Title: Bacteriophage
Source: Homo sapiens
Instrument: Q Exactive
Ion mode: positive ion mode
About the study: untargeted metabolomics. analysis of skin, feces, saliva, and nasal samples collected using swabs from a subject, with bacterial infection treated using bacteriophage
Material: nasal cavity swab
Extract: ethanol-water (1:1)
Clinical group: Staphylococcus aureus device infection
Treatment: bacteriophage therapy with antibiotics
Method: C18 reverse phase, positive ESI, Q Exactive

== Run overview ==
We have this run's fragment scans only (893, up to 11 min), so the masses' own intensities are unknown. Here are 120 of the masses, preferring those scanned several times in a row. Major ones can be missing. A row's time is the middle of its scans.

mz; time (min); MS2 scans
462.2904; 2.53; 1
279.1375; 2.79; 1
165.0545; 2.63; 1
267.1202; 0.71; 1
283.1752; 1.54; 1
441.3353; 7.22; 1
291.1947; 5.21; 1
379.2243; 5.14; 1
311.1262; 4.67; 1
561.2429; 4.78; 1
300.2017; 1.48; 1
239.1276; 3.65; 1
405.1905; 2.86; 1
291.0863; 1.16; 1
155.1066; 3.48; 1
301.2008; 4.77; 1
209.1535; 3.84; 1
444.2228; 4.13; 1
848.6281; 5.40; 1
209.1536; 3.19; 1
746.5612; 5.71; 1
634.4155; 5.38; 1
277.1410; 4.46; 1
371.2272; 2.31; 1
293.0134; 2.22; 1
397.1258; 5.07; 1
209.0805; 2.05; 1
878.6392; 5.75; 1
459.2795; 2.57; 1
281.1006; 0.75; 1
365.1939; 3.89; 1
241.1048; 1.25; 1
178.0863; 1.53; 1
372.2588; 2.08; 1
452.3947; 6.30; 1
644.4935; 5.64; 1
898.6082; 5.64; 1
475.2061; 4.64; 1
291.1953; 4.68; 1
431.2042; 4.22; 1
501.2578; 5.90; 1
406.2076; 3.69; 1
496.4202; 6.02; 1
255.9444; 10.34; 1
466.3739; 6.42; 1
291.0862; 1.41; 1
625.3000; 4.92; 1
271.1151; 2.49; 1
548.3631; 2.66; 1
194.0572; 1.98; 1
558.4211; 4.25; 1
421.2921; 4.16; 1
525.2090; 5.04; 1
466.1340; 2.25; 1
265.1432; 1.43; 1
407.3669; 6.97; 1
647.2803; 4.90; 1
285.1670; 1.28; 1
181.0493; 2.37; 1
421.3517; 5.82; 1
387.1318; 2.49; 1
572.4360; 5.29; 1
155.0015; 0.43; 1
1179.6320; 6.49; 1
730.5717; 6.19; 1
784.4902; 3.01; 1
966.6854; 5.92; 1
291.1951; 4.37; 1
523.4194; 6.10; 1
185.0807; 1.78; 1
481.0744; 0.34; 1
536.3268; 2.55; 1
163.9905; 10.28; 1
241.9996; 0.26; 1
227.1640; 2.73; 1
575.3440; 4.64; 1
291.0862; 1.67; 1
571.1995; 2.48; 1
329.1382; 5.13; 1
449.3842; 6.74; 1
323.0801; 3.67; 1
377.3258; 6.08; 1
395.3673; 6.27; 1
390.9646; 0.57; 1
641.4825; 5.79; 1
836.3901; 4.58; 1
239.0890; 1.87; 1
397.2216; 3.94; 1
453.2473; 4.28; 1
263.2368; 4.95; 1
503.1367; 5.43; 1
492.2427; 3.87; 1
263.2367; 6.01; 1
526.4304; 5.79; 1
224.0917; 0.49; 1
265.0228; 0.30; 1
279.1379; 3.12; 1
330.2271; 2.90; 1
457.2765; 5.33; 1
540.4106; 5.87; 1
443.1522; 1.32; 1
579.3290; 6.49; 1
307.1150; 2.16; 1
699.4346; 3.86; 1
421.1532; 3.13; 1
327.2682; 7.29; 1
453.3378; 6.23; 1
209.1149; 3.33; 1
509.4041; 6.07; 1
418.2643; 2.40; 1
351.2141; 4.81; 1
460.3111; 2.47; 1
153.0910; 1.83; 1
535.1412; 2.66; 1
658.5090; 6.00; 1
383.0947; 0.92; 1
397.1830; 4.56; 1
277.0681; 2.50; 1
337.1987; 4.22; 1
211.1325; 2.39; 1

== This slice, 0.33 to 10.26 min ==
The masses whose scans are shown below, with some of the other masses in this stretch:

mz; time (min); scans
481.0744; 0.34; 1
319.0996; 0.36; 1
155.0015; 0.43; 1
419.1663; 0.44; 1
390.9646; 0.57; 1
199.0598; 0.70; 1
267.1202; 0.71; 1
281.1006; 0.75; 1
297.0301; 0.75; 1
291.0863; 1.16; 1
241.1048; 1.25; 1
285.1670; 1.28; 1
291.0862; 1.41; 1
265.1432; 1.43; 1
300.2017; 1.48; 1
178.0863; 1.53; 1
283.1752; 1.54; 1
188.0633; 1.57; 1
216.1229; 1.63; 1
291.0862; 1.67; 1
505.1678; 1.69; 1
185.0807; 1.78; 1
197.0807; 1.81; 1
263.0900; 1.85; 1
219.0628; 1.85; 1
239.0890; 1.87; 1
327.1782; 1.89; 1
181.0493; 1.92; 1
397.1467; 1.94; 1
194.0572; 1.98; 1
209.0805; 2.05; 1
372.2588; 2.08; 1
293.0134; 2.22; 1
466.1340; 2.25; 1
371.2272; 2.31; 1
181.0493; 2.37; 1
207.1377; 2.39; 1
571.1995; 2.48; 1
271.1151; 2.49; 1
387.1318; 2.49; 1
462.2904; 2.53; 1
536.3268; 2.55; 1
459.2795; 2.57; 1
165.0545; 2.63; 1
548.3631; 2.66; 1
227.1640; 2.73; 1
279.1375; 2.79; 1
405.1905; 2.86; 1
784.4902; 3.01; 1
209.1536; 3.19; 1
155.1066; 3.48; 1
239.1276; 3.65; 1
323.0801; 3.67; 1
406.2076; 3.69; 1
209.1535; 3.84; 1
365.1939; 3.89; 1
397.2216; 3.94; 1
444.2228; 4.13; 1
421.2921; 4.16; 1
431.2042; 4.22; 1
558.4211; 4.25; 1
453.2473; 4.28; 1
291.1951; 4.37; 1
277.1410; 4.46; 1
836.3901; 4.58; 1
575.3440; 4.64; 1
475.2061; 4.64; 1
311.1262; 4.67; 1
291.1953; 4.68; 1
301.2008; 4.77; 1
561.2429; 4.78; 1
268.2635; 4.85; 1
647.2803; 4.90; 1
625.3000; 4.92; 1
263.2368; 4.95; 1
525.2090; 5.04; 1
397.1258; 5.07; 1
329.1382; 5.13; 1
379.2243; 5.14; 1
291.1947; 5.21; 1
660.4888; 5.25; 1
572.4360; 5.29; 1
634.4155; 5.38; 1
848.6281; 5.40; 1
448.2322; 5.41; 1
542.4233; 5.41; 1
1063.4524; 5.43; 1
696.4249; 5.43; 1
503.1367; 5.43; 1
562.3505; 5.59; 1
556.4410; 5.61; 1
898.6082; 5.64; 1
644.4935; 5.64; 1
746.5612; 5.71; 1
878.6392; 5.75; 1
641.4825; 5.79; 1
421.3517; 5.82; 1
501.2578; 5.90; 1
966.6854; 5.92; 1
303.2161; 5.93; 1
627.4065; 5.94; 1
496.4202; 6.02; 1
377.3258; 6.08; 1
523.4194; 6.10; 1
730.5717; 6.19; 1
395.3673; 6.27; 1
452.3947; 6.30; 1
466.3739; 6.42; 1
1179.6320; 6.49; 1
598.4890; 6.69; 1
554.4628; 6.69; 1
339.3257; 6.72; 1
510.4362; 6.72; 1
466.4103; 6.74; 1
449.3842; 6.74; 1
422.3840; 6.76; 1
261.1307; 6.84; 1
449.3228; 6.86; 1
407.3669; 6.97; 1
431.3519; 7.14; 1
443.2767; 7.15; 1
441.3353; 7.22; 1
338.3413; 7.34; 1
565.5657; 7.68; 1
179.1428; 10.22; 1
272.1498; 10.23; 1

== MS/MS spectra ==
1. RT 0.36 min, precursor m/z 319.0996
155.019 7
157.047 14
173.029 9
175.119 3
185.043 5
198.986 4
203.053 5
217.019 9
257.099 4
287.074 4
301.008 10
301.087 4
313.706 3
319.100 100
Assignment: Composition C11H20NaO9+; not identified further. (p = 0.92).
Assigned peaks: 157.047 = C5H10NaO4+ | 203.053 = C6H12NaO6+ | 257.099 = C10H18NaO6+ (loss of CH2O3) | 287.074 = C10H16NaO8+ (loss of CH4O) | 319.100 = C11H20NaO9+ precursor

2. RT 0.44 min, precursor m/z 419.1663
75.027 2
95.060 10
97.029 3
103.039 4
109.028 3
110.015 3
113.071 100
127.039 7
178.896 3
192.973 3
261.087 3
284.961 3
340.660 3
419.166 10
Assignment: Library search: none. Formula candidates: C17H27N2O10+ 0.34. Mass differences fit C12H20O10 to 95.060. By mass alone: 127.039 C6H7O3+, 113.071 C5H9N2O+, 95.060 C5H7N2+.

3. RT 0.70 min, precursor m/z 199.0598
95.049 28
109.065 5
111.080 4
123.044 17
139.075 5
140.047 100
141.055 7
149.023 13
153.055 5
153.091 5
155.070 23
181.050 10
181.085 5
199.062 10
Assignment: Likely Syringic acid, COc1cc(C(=O)O)cc(OC)c1O (C9H10O5, [M+H]+). (p = 0.79). Likely class: Benzene and substituted derivatives.
Assigned peaks: 95.049 = C6H7O+ | 109.065 = C7H9O+ (loss of C2H2O4) | 111.080 = C7H11O+ (loss of C2O4) | 123.044 = C7H7O2+ (loss of C2H4O3) | 140.047 = C7H8O3+• | 141.055 = C7H9O3+ (loss of C2H2O2) | 149.023 = C8H5O3+ | 153.055 = C8H9O3+ (loss of CH2O2) | 155.070 = C8H11O3+ (loss of CO2) | 181.050 = C9H9O4+ (loss of H2O) | 199.062 = C9H11O5+ precursor
Possible structures for C9H10O5 [M+H]+ (probability): Syringic acid, COc1cc(C(=O)O)cc(OC)c1O: 0.79 | not listed: 0.21

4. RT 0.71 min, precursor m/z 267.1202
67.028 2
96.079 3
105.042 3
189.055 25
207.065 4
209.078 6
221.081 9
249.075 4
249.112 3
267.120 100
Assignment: Tentative composition C12H20NaO5+. A better scan would help confirm this.

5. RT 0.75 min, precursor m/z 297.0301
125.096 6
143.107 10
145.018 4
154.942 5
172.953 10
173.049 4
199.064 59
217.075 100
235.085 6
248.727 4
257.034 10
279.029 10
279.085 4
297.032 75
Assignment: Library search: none. No confident formula.

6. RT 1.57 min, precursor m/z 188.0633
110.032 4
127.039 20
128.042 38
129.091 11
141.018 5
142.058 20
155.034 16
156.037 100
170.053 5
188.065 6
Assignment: Composition C8H11O5+; not identified further. The selected precursor is its M+1 isotope peak.

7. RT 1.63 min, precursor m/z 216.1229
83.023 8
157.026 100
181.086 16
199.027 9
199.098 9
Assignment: Tentative composition C10H18NO4+. A better scan would help confirm this. Some main peaks are unassigned, so the spectrum may be mixed.

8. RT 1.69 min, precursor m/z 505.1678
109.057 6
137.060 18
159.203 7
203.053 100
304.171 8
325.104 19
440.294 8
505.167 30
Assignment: Tentatively Hovetrichoside A, COc1cc(C(CO)C(OC2OC(CO)C(O)C(O)C2O)c2ccc(O)c(OC)c2)ccc1O or a related isomer (C23H30O11, [M+Na]+). (p = 0.59). Likely class: Stilbenes.
Assigned peaks: 137.060 = C8H9O2+ | 203.053 = C6H12NaO6+ | 325.104 = C17H18NaO5+ | 505.167 = C23H30NaO11+ precursor

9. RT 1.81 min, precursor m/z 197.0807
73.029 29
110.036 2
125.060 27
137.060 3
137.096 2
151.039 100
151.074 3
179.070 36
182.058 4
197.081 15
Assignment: [M+H]+ of C10H12O4; best candidate, uncertain: beta-Hydroxypropiovanillone, COc1cc(C(=O)CCO)ccc1O. (p = 0.58). Likely class: Organooxygen compounds.
Assigned peaks: 73.029 = C3H5O2+ | 125.060 = C7H9O2+ (loss of C3H4O2) | 151.039 = C8H7O3+ (loss of C2H6O) | 179.070 = C10H11O3+ (loss of H2O) | 197.081 = C10H13O4+ precursor
Possible structures for C10H12O4 [M+H]+ (probability): beta-Hydroxypropiovanillone, COc1cc(C(=O)CCO)ccc1O: 0.58 | 3-hydroxy-1-(3-hydroxy-4-methoxyphenyl)propan-1-one, COc1ccc(C(=O)CCO)cc1O: 0.03 | not listed: 0.39

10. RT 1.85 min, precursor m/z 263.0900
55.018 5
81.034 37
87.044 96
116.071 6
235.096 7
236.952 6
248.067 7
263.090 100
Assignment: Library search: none. No confident formula. By mass alone: 116.071 C5H10NO2+, 87.044 C4H7O2+, 81.034 C5H5O+, 55.018 C3H3O+.

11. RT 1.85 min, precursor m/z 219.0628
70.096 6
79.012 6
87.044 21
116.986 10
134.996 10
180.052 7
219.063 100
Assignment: Comes out with scan 9, and together they fit one molecule, C10H12O4, as [M+H]+ there and [M+Na]+ here. So this ion is probably C10H12NaO4+.

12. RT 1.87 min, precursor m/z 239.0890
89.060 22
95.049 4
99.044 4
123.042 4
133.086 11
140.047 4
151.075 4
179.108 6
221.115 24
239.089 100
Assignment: Ion C10H16NaO5+, likely [M+Na]+ of C10H16O5; structure open. A better scan would help confirm this. (p = 0.87).
Assigned peaks: 89.060 = C4H9O2+ | 95.049 = C6H7O+ | 99.044 = C5H7O2+ | 123.042 = C5H8NaO2+ | 133.086 = C6H13O3+ | 140.047 = C7H8O3+• | 151.075 = C9H11O2+ | 239.089 = C10H16NaO5+ precursor

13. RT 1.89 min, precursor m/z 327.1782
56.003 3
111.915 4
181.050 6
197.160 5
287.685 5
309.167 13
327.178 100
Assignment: Tentative composition C15H28NaO6+. A better scan would help confirm this.

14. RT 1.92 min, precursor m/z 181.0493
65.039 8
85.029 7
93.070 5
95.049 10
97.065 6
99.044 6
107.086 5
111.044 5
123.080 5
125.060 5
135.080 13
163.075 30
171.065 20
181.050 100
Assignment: Composition C9H9O4+; not identified further.

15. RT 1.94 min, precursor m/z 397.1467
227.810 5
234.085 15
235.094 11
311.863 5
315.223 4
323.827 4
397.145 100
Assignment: Tentative composition C17H26NaO9+. (p = 0.83).
Assigned peaks: 234.085 = C11H15NaO4+• | 235.094 = C11H16NaO4+ | 397.145 = C17H26NaO9+ precursor
Possible structures for C17H26O9 [M+Na]+ (probability): Dihydrosyringin, COc1cc(CCCO)cc(OC)c1OC1OC(CO)C(O)C(O)C1O: 0.12 | CCC(O)c1cc(OC)c(OC2OC(CO)C(O)C(O)C2O)c(OC)c1: 0.06 | not listed: 0.82

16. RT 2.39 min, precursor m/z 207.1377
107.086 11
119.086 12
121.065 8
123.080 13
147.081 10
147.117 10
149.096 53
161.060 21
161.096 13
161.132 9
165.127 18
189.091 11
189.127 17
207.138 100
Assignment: Ion C13H19O2+, likely [M+H]+ of C13H18O2; structure open. (p = 0.78).
Assigned peaks: 107.086 = C8H11+ | 119.086 = C9H11+ (loss of C4H8O2) | 121.065 = C8H9O+ (loss of C5H10O) | 123.080 = C8H11O+ (loss of C5H8O) | 147.081 = C10H11O+ (loss of C3H8O) | 147.117 = C11H15+ (loss of C2H4O2) | 149.096 = C10H13O+ (loss of C3H6O) | 161.096 = C11H13O+ (loss of C2H6O) | 161.132 = C12H17+ (loss of CH2O2) | 165.127 = C11H17O+ (loss of C2H2O) | 189.127 = C13H17O+ (loss of H2O) | 207.138 = C13H19O2+ precursor
Possible structures for C13H18O2 [M+H]+ (probability): 4-Oxo-b-ionone, CC(=O)C=CC1=C(C)C(=O)CCC1(C)C: 0.07 | CC1=CCC2(O1)C(C)=CC(=O)CC2(C)C: 0.06 | 3,5,5-trimethyl-4-[(E)-3-oxobut-1-enyl]cyclohex-3-en-1-one, CC(=O)C=CC1=C(C)CC(=O)CC1(C)C: 0.05 | not listed: 0.82

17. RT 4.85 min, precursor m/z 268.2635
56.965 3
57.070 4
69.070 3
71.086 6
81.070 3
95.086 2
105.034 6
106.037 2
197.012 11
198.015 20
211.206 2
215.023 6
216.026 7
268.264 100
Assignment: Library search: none. No confident formula. By mass alone: 95.086 C7H11+, 81.070 C6H9+, 71.086 C5H11+, 69.070 C5H9+, 57.070 C4H9+.

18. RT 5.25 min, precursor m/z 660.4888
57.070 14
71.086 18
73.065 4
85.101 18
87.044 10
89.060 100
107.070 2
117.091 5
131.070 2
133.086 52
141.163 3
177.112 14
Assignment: Tentatively CCCCCCCCCCOCCOCCOCCOCCOCCOCCOCCOCCOCCOCCOCCO or a related isomer (C32H66O12, [M+NH4]+). (p = 0.61). Likely class: Organooxygen compounds.
Assigned peaks: 57.070 = C4H9+ | 71.086 = C5H11+ | 73.065 = C4H9O+ | 85.101 = C6H13+ | 87.044 = C4H7O2+ | 89.060 = C4H9O2+ | 117.091 = C6H13O2+ | 133.086 = C6H13O3+ | 177.112 = C8H17O4+

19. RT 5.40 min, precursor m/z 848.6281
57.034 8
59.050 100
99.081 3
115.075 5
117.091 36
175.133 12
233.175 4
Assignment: Likely CC(O)COC(C)COC(C)COC(C)COC(C)COC(C)COC(C)COC(C)COC(C)COC(C)COC(C)COC(C)COC(C)COC(C)CO (C42H86O15, [M+NH4]+). (p = 0.80). Likely class: Organooxygen compounds.
Assigned peaks: 57.034 = C3H5O+ | 59.050 = C3H7O+ | 115.075 = C6H11O2+ | 117.091 = C6H13O2+ | 175.133 = C9H19O3+ | 233.175 = C12H25O4+
Possible structures for C42H86O15 [M+NH4]+ (probability): CC(O)COC(C)COC(C)COC(C)COC(C)COC(C)COC(C)COC(C)COC(C)COC(C)COC(C)COC(C)COC(C)COC(C)CO: 0.80 | not listed: 0.20

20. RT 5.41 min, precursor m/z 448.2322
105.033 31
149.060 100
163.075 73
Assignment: Ion C24H34NO7+, likely [M+NH4]+ of C24H30O7; structure open. (p = 0.80). Likely class: Benzene and substituted derivatives.
Assigned peaks: 105.033 = C7H5O+ | 149.060 = C9H9O2+ | 163.075 = C10H11O2+

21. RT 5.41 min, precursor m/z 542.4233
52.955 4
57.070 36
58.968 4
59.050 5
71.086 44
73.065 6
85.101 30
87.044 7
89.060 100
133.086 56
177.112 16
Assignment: Tentatively CCCCCCCCCCCOCCOCCOCCOCCOCCOCCOCCOCCO or a related isomer (C27H56O9, [M+NH4]+). (p = 0.60). Likely class: Organooxygen compounds.
Assigned peaks: 57.070 = C4H9+ | 59.050 = C3H7O+ | 71.086 = C5H11+ | 73.065 = C4H9O+ | 85.101 = C6H13+ | 87.044 = C4H7O2+ | 89.060 = C4H9O2+ | 133.086 = C6H13O3+ | 177.112 = C8H17O4+

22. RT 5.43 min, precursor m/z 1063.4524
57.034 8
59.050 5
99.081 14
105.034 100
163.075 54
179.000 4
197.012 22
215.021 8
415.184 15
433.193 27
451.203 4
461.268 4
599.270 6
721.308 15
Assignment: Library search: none. No confident formula. By mass alone: 99.081 C6H11O+, 57.034 C3H5O+.

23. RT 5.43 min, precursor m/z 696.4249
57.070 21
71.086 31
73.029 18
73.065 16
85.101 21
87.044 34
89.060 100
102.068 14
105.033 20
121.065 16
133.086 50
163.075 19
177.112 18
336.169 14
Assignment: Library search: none. No confident formula. By mass alone: 133.086 C6H13O3+, 121.065 C8H9O+, 89.060 C4H9O2+, 87.044 C4H7O2+, 85.101 C6H13+, 73.065 C4H9O+, 73.029 C3H5O2+, 71.086 C5H11+. Possible markers: 133.086 (polyethylene glycol unit), 89.060 (polyethylene glycol unit).

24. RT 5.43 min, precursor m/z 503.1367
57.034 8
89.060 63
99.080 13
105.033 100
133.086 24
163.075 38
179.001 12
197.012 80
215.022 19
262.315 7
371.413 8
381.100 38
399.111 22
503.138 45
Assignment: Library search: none. No confident formula. By mass alone: 133.086 C6H13O3+, 99.080 C6H11O+, 89.060 C4H9O2+. Possible markers: 133.086 (polyethylene glycol unit), 89.060 (polyethylene glycol unit).

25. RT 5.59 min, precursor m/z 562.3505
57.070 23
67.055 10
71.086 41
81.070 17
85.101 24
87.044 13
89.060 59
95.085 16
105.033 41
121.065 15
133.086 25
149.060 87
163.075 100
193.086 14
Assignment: Tentative composition C28H53NO8P+. The call may need more than this one scan. (p = 0.53).
Assigned peaks: 57.070 = C4H9+ | 67.055 = C5H7+ | 71.086 = C5H11+ | 81.070 = C6H9+ | 85.101 = C6H13+ | 87.044 = C4H7O2+ | 95.085 = C7H11+ | 105.033 = C7H5O+ | 121.065 = C8H9O+ | 149.060 = C9H9O2+ | 163.075 = C10H11O2+ | 193.086 = C11H13O3+

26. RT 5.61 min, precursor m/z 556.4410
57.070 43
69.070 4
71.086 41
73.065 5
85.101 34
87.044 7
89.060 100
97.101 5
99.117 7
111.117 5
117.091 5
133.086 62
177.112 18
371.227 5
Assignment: Likely Octaethylene glycol monododecyl ether, CCCCCCCCCCCCOCCOCCOCCOCCOCCOCCOCCOCCO or a close isomer (C28H58O9, [M+NH4]+). (p = 0.74). Likely class: Organooxygen compounds.
Assigned peaks: 57.070 = C4H9+ | 69.070 = C5H9+ | 71.086 = C5H11+ | 73.065 = C4H9O+ | 85.101 = C6H13+ | 87.044 = C4H7O2+ | 89.060 = C4H9O2+ | 97.101 = C7H13+ | 99.117 = C7H15+ | 111.117 = C8H15+ | 117.091 = C6H13O2+ | 133.086 = C6H13O3+ | 177.112 = C8H17O4+ | 371.227 = C16H35O9+

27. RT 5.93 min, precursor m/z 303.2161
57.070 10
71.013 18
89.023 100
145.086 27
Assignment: [M+H]+ of C16H30O5; best candidate, uncertain: dibutyl 2-butoxybutanedioate, CCCCOC(=O)CC(OCCCC)C(=O)OCCCC. (p = 0.60).
Assigned peaks: 57.070 = C4H9+ | 71.013 = C3H3O2+ | 89.023 = C3H5O3+ | 145.086 = C7H13O3+
Possible structures for C16H30O5 [M+H]+ (probability): dibutyl 2-butoxybutanedioate, CCCCOC(=O)CC(OCCCC)C(=O)OCCCC: 0.60 | bis(2-methylpropyl) 2-(2-methylpropoxy)butanedioate, CC(C)COC(=O)CC(OCC(C)C)C(=O)OCC(C)C: 0.09 | not listed: 0.31

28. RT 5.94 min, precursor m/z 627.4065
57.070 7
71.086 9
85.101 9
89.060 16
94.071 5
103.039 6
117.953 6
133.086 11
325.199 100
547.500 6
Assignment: Appears at about the same time as scan 27, and together they fit one molecule, C16H30O5, as [M+H]+ there and [2M+Na]+ here. The ion is then C32H60NaO10+.
Assigned peaks: 57.070 = C4H9+ | 71.086 = C5H11+ | 85.101 = C6H13+ | 89.060 = C4H9O2+ | 103.039 = C4H7O3+ | 133.086 = C6H13O3+ | 325.199 = C16H30NaO5+

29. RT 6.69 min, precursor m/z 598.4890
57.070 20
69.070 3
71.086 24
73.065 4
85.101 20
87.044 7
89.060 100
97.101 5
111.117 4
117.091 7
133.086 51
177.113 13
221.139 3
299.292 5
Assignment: Tentatively CCCCCCCCCCCCCCCOCCOCCOCCOCCOCCOCCOCCOCCO or a related isomer (C31H64O9, [M+NH4]+). (p = 0.64). Likely class: Organooxygen compounds.
Assigned peaks: 57.070 = C4H9+ | 71.086 = C5H11+ | 73.065 = C4H9O+ | 85.101 = C6H13+ | 87.044 = C4H7O2+ | 97.101 = C7H13+ | 111.117 = C8H15+ | 117.091 = C6H13O2+

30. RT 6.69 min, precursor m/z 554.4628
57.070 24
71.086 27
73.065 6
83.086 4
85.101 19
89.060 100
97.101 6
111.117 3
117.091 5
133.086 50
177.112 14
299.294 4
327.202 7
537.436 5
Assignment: Tentatively CCCCCCCCCCCCCCCOCCOCCOCCOCCOCCOCCOCCO or a related isomer (C29H60O8, [M+NH4]+). (p = 0.65). Likely class: Organooxygen compounds.
Assigned peaks: 57.070 = C4H9+ | 71.086 = C5H11+ | 73.065 = C4H9O+ | 83.086 = C6H11+ | 85.101 = C6H13+ | 97.101 = C7H13+ | 117.091 = C6H13O2+ | 299.294 = C19H39O2+ | 327.202 = C14H31O8+ | 537.436 = C29H61O8+ (loss of NH3)

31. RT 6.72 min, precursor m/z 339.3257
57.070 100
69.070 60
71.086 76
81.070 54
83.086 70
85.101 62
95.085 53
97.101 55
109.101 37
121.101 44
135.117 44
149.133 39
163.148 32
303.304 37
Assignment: Ion C22H43O2+, likely [M+H-H2O]+ of C22H44O3; structure open. (p = 0.83). Likely class: Fatty Acyls.
Assigned peaks: 57.070 = C4H9+ | 69.070 = C5H9+ | 71.086 = C5H11+ | 81.070 = C6H9+ | 83.086 = C6H11+ | 85.101 = C6H13+ | 95.085 = C7H11+ | 97.101 = C7H13+ | 109.101 = C8H13+ | 121.101 = C9H13+ | 135.117 = C10H15+ | 149.133 = C11H17+ | 163.148 = C12H19+ | 303.304 = C22H39+ (loss of 2 H2O)

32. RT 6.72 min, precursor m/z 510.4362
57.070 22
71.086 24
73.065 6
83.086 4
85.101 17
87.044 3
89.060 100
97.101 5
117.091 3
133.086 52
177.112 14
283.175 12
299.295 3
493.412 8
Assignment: Tentatively CCCCCCCCCCCCCCCOCCOCCOCCOCCOCCOCCO or a related isomer (C27H56O7, [M+NH4]+). (p = 0.64). Likely class: Organooxygen compounds.
Assigned peaks: 57.070 = C4H9+ | 71.086 = C5H11+ | 73.065 = C4H9O+ | 83.086 = C6H11+ | 85.101 = C6H13+ | 97.101 = C7H13+ | 283.175 = C12H27O7+

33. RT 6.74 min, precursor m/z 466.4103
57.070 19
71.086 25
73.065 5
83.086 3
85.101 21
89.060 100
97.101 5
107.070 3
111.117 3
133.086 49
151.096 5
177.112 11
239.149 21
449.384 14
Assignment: Tentatively CCCCCCCCCCCCCCCOCCOCCOCCOCCOCCO or a related isomer (C25H52O6, [M+NH4]+). (p = 0.55). Likely class: Organooxygen compounds.
Assigned peaks: 57.070 = C4H9+ | 71.086 = C5H11+ | 73.065 = C4H9O+ | 85.101 = C6H13+ | 97.101 = C7H13+ | 151.096 = C6H15O4+ | 239.149 = C10H23O6+ | 449.384 = C25H53O6+ (loss of NH3)

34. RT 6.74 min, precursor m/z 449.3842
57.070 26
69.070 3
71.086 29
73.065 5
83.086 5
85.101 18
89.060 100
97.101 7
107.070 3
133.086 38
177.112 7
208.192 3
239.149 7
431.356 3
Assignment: Comes out with scan 33, and the two masses fit one molecule, C25H52O6, as [M+NH4]+ there and [M+H]+ here. Tentatively CCCCCCCCCCCCCCCOCCOCCOCCOCCOCCO or a related isomer (C25H52O6, [M+H]+). (p = 0.63). Likely class: Organooxygen compounds.
Assigned peaks: 57.070 = C4H9+ | 71.086 = C5H11+ | 73.065 = C4H9O+ | 83.086 = C6H11+ | 85.101 = C6H13+ | 97.101 = C7H13+ | 239.149 = C10H23O6+

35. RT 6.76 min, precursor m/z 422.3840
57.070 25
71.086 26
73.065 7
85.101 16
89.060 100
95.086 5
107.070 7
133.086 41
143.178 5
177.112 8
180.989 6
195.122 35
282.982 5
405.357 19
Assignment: Tentatively 2-[2-[2-(2-pentadecoxyethoxy)ethoxy]ethoxy]ethanol, CCCCCCCCCCCCCCCOCCOCCOCCOCCO or a related isomer (C23H48O5, [M+NH4]+). (p = 0.68). Likely class: Organooxygen compounds.
Assigned peaks: 57.070 = C4H9+ | 71.086 = C5H11+ | 73.065 = C4H9O+ | 85.101 = C6H13+ | 95.086 = C7H11+ | 107.070 = C4H11O3+ | 195.122 = C8H19O5+ | 405.357 = C23H49O5+ (loss of NH3)

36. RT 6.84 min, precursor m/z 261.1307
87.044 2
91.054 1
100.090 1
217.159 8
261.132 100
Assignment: Tentative composition C10H22NaO6+. This ion alone may not settle the call.

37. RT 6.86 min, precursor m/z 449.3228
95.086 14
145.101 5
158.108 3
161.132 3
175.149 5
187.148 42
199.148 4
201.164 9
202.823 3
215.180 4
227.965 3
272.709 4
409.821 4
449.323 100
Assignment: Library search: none. Formula candidates: C22H45N2O7+ 0.10. By mass alone: 161.132 C12H17+, 145.101 C11H13+, 95.086 C7H11+.

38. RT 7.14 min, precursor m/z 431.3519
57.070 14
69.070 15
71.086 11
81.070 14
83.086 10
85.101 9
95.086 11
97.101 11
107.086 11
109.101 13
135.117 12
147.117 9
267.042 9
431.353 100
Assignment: Ion C28H47O3+, likely [M+H]+ of C28H46O3; structure open. (p = 0.70). Likely class: Steroids and steroid derivatives.
Assigned peaks: 57.070 = C4H9+ | 69.070 = C5H9+ | 71.086 = C5H11+ | 81.070 = C6H9+ | 83.086 = C6H11+ | 85.101 = C6H13+ | 95.086 = C7H11+ | 97.101 = C7H13+ | 107.086 = C8H11+ | 109.101 = C8H13+ | 135.117 = C10H15+ | 147.117 = C11H15+ | 431.353 = C28H47O3+ precursor
Possible structures for C28H46O3 [M+H]+ (probability): CC(=O)OC1CCC2(C)C(C1)C(=O)CC1C2CCC2(C)C(C(C)CCC(C)C)CCC12: 0.16 | CC(=O)OC1CCC2(C)C(=O)C1CC1C2CCC2(C)C(C(C)CCCC(C)C)CCC12: 0.07 | CC(C)CCCC(C)C1CCC2C3CC=C4CC(O)CC(OC=O)C4(C)C3CCC12C: 0.06 | not listed: 0.71

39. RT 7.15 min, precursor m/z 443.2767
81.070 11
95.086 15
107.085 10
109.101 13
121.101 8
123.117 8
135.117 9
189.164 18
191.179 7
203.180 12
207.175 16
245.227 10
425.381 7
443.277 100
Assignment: Tentative composition C25H40NaO5+. (p = 0.69).
Assigned peaks: 81.070 = C6H9+ | 95.086 = C7H11+ | 107.085 = C8H11+ | 109.101 = C8H13+ | 121.101 = C9H13+ | 123.117 = C9H15+ | 135.117 = C10H15+ | 189.164 = C14H21+ | 191.179 = C14H23+ | 203.180 = C15H23+ | 207.175 = C14H23O+ | 245.227 = C18H29+ | 443.277 = C25H40NaO5+ precursor

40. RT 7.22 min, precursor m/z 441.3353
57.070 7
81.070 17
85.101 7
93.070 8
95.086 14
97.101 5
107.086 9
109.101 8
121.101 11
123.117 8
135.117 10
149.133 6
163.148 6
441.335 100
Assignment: Tentative composition C29H45O3+. A better scan would help confirm this. (p = 0.85).
Assigned peaks: 57.070 = C4H9+ | 81.070 = C6H9+ | 85.101 = C6H13+ | 93.070 = C7H9+ | 95.086 = C7H11+ | 97.101 = C7H13+ | 107.086 = C8H11+ | 109.101 = C8H13+ | 121.101 = C9H13+ | 123.117 = C9H15+ | 135.117 = C10H15+ | 149.133 = C11H17+ | 163.148 = C12H19+ | 441.335 = C29H45O3+ precursor

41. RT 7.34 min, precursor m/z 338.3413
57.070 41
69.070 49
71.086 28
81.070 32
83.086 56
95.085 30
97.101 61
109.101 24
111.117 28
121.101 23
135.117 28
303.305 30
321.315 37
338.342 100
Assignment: Ion C22H44NO+, likely [M+H]+ of C22H43NO; structure open. (p = 0.95). Likely class: Fatty Acyls.
Assigned peaks: 57.070 = C4H9+ | 69.070 = C5H9+ | 71.086 = C5H11+ | 81.070 = C6H9+ | 83.086 = C6H11+ | 95.085 = C7H11+ | 97.101 = C7H13+ | 109.101 = C8H13+ | 111.117 = C8H15+ | 121.101 = C9H13+ | 135.117 = C10H15+ | 303.305 = C22H39+ (loss of H2O + NH3) | 321.315 = C22H41O+ (loss of NH3) | 338.342 = C22H44NO+ precursor

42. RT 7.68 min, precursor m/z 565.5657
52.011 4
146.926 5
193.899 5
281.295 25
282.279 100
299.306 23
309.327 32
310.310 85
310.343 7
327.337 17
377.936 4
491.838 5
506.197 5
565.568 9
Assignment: Likely N-[2-(hexadecanoylamino)ethyl]octadecanamide, CCCCCCCCCCCCCCCCCC(=O)NCCNC(=O)CCCCCCCCCCCCCCC or a close isomer (C36H72N2O2, [M+H]+). (p = 0.73). Likely class: Fatty Acyls.
Assigned peaks: 281.295 = C18H37N2+ | 282.279 = C18H36NO+ | 299.306 = C18H39N2O+ | 309.327 = C20H41N2+ | 310.310 = C20H40NO+ | 327.337 = C20H43N2O+ | 565.568 = C36H73N2O2+ precursor

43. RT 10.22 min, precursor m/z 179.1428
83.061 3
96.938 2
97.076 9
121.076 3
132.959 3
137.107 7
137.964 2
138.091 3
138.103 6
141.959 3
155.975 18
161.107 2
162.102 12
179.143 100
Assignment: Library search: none. No confident formula. By mass alone: 138.103 C7H12N3+, 137.107 C8H13N2+, 121.076 C7H9N2+.

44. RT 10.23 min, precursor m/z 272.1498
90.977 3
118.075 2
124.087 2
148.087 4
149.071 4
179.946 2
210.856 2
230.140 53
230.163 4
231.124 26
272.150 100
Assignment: Reads as inorganic or metal-containing ion. A better scan would help confirm this. (p = 0.75)

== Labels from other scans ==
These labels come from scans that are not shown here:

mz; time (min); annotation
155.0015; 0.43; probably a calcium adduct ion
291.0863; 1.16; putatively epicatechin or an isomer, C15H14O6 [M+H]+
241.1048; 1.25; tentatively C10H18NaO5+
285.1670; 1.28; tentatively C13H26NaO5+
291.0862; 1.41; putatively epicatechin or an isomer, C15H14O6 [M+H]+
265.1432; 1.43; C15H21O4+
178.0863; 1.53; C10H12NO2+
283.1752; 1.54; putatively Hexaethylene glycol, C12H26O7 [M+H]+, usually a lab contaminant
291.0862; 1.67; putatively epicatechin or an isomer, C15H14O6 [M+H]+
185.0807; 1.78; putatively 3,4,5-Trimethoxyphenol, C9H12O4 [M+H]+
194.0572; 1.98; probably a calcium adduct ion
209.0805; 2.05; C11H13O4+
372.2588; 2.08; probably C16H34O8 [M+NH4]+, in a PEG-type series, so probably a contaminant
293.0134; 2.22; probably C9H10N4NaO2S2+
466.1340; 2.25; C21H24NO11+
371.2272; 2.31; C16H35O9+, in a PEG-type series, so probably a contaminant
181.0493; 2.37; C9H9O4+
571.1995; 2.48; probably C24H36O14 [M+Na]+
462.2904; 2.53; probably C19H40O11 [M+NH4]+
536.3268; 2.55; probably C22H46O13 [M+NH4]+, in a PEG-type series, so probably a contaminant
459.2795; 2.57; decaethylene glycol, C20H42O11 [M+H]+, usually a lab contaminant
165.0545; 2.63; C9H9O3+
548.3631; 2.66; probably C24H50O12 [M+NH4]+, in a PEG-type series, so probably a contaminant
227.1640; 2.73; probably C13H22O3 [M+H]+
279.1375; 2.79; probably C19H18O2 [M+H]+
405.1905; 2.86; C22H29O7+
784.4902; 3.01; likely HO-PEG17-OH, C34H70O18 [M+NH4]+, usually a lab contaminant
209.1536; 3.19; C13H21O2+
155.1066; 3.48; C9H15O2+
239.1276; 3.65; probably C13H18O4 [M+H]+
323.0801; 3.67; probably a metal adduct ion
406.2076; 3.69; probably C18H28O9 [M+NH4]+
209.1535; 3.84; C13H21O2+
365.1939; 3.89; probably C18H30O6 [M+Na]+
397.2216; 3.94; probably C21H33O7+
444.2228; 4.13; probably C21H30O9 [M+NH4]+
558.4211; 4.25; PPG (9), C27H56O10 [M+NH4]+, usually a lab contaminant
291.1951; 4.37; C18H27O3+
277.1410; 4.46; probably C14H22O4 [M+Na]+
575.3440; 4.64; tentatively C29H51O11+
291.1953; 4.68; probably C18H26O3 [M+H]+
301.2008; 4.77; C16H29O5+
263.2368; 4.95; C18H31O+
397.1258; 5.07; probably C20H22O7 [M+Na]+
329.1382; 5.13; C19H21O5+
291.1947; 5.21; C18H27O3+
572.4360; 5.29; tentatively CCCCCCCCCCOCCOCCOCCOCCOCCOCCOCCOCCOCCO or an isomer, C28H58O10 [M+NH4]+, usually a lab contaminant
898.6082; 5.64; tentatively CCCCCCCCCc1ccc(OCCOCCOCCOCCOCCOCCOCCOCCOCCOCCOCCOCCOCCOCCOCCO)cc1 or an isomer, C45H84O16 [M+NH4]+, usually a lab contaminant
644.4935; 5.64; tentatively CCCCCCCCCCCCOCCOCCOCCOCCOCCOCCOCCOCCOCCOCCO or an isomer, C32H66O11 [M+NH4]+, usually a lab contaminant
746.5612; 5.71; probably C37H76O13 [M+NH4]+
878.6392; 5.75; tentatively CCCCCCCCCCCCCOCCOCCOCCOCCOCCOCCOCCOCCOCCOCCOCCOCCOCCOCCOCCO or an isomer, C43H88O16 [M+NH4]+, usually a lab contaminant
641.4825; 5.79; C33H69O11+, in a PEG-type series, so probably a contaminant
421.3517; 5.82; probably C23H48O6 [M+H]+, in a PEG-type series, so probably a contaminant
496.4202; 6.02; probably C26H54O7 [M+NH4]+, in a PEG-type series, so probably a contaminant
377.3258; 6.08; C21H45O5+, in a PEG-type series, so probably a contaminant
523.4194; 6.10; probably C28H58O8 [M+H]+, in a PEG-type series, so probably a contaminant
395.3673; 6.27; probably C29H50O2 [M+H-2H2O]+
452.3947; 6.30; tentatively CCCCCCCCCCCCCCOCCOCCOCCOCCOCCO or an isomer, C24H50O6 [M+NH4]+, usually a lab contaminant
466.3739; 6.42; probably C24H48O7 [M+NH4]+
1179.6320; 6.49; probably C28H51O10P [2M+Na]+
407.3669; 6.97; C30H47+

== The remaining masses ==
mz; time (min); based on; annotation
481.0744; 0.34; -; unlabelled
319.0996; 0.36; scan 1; C11H20NaO9+
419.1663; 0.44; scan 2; unlabelled
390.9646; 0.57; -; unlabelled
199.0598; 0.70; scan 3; likely Syringic acid, C9H10O5 [M+H]+
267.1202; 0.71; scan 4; tentatively C12H20NaO5+
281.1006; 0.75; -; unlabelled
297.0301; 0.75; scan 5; unlabelled
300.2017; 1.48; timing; probably [M+NH4]+ of the molecule that gives 283.1752 (putatively Hexaethylene glycol), usually a lab contaminant
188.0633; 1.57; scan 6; perhaps an isotope peak of C8H11O5+
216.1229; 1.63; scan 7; tentatively C10H18NO4+ (the spectrum may be mixed)
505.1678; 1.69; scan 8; tentatively Hovetrichoside A or an isomer, C23H30O11 [M+Na]+
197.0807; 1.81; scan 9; tentatively beta-Hydroxypropiovanillone, C10H12O4 [M+H]+
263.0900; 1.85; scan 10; unlabelled
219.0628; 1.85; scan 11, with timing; probably [M+Na]+ of the molecule that gives 197.0807 (tentatively beta-Hydroxypropiovanillone)
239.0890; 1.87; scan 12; probably C10H16O5 [M+Na]+
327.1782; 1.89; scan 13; tentatively C15H28NaO6+
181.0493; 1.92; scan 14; probably C9H9O4+
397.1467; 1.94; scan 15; tentatively C17H26NaO9+
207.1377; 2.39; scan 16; probably C13H18O2 [M+H]+
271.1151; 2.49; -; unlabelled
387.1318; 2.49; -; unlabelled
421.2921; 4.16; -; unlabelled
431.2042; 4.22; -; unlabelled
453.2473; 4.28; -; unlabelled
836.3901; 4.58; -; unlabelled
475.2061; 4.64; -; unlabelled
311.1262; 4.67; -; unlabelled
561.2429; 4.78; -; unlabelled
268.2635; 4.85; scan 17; unlabelled
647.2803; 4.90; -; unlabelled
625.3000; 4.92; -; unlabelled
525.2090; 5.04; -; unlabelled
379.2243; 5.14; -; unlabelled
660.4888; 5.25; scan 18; tentatively CCCCCCCCCCOCCOCCOCCOCCOCCOCCOCCOCCOCCOCCOCCO or an isomer, C32H66O12 [M+NH4]+, usually a lab contaminant
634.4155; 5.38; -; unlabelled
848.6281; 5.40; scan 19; likely CC(O)COC(C)COC(C)COC(C)COC(C)COC(C)COC(C)COC(C)COC(C)COC(C)COC(C)COC(C)COC(C)COC(C)CO, C42H86O15 [M+NH4]+, usually a lab contaminant
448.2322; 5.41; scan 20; probably C24H30O7 [M+NH4]+
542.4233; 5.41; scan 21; tentatively CCCCCCCCCCCOCCOCCOCCOCCOCCOCCOCCOCCO or an isomer, C27H56O9 [M+NH4]+, usually a lab contaminant
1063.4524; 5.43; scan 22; unlabelled
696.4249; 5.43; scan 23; unlabelled
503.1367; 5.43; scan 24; unlabelled
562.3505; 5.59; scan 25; tentatively C28H53NO8P+
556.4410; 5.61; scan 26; likely Octaethylene glycol monododecyl ether or an isomer, C28H58O9 [M+NH4]+, usually a lab contaminant
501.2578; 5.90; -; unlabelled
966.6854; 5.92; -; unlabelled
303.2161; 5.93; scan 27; tentatively dibutyl 2-butoxybutanedioate, C16H30O5 [M+H]+, usually a lab contaminant
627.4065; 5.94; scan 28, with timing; probably [2M+Na]+ of the molecule that gives 303.2161 (tentatively dibutyl 2-butoxybutanedioate), usually a lab contaminant
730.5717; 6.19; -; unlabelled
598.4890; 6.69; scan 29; tentatively CCCCCCCCCCCCCCCOCCOCCOCCOCCOCCOCCOCCOCCO or an isomer, C31H64O9 [M+NH4]+, usually a lab contaminant
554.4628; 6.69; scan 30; tentatively CCCCCCCCCCCCCCCOCCOCCOCCOCCOCCOCCOCCO or an isomer, C29H60O8 [M+NH4]+, usually a lab contaminant
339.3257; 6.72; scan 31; probably C22H44O3 [M+H-H2O]+
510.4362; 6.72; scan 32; tentatively CCCCCCCCCCCCCCCOCCOCCOCCOCCOCCOCCO or an isomer, C27H56O7 [M+NH4]+, usually a lab contaminant
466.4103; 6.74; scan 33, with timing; probably [M+NH4]+ of the molecule that gives 449.3842 (tentatively CCCCCCCCCCCCCCCOCCOCCOCCOCCOCCO or an isomer), usually a lab contaminant
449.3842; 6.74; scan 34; tentatively CCCCCCCCCCCCCCCOCCOCCOCCOCCOCCO or an isomer, C25H52O6 [M+H]+, usually a lab contaminant
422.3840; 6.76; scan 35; tentatively 2-[2-[2-(2-pentadecoxyethoxy)ethoxy]ethoxy]ethanol or an isomer, C23H48O5 [M+NH4]+, usually a lab contaminant
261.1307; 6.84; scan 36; tentatively C10H22NaO6+
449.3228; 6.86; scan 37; unlabelled
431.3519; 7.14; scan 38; probably C28H46O3 [M+H]+
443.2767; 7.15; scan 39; tentatively C25H40NaO5+
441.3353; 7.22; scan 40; tentatively C29H45O3+
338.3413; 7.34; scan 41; probably C22H43NO [M+H]+
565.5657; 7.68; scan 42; likely N-[2-(hexadecanoylamino)ethyl]octadecanamide or an isomer, C36H72N2O2 [M+H]+, usually a lab contaminant
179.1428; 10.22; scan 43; unlabelled
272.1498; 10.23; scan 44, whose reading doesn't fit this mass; unlabelled

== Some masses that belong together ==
- At 1.54 min, 2 masses probably come from one molecule, putatively Hexaethylene glycol (C12H26O7), usually a lab contaminant: 283.1752 [M+H]+ and 300.2017 [M+NH4]+.
- At 1.81 min, 2 masses probably come from one molecule, tentatively beta-Hydroxypropiovanillone (C10H12O4): 197.0807 [M+H]+ and 219.0628 [M+Na]+.
- At 5.93 min, 2 masses probably come from one molecule, tentatively dibutyl 2-butoxybutanedioate (C16H30O5), usually a lab contaminant: 303.2161 [M+H]+ and 627.4065 [2M+Na]+.
- At 6.74 min, 2 masses probably come from one molecule, tentatively CCCCCCCCCCCCCCCOCCOCCOCCOCCOCCO or an isomer (C25H52O6), usually a lab contaminant: 449.3842 [M+H]+ and 466.4103 [M+NH4]+.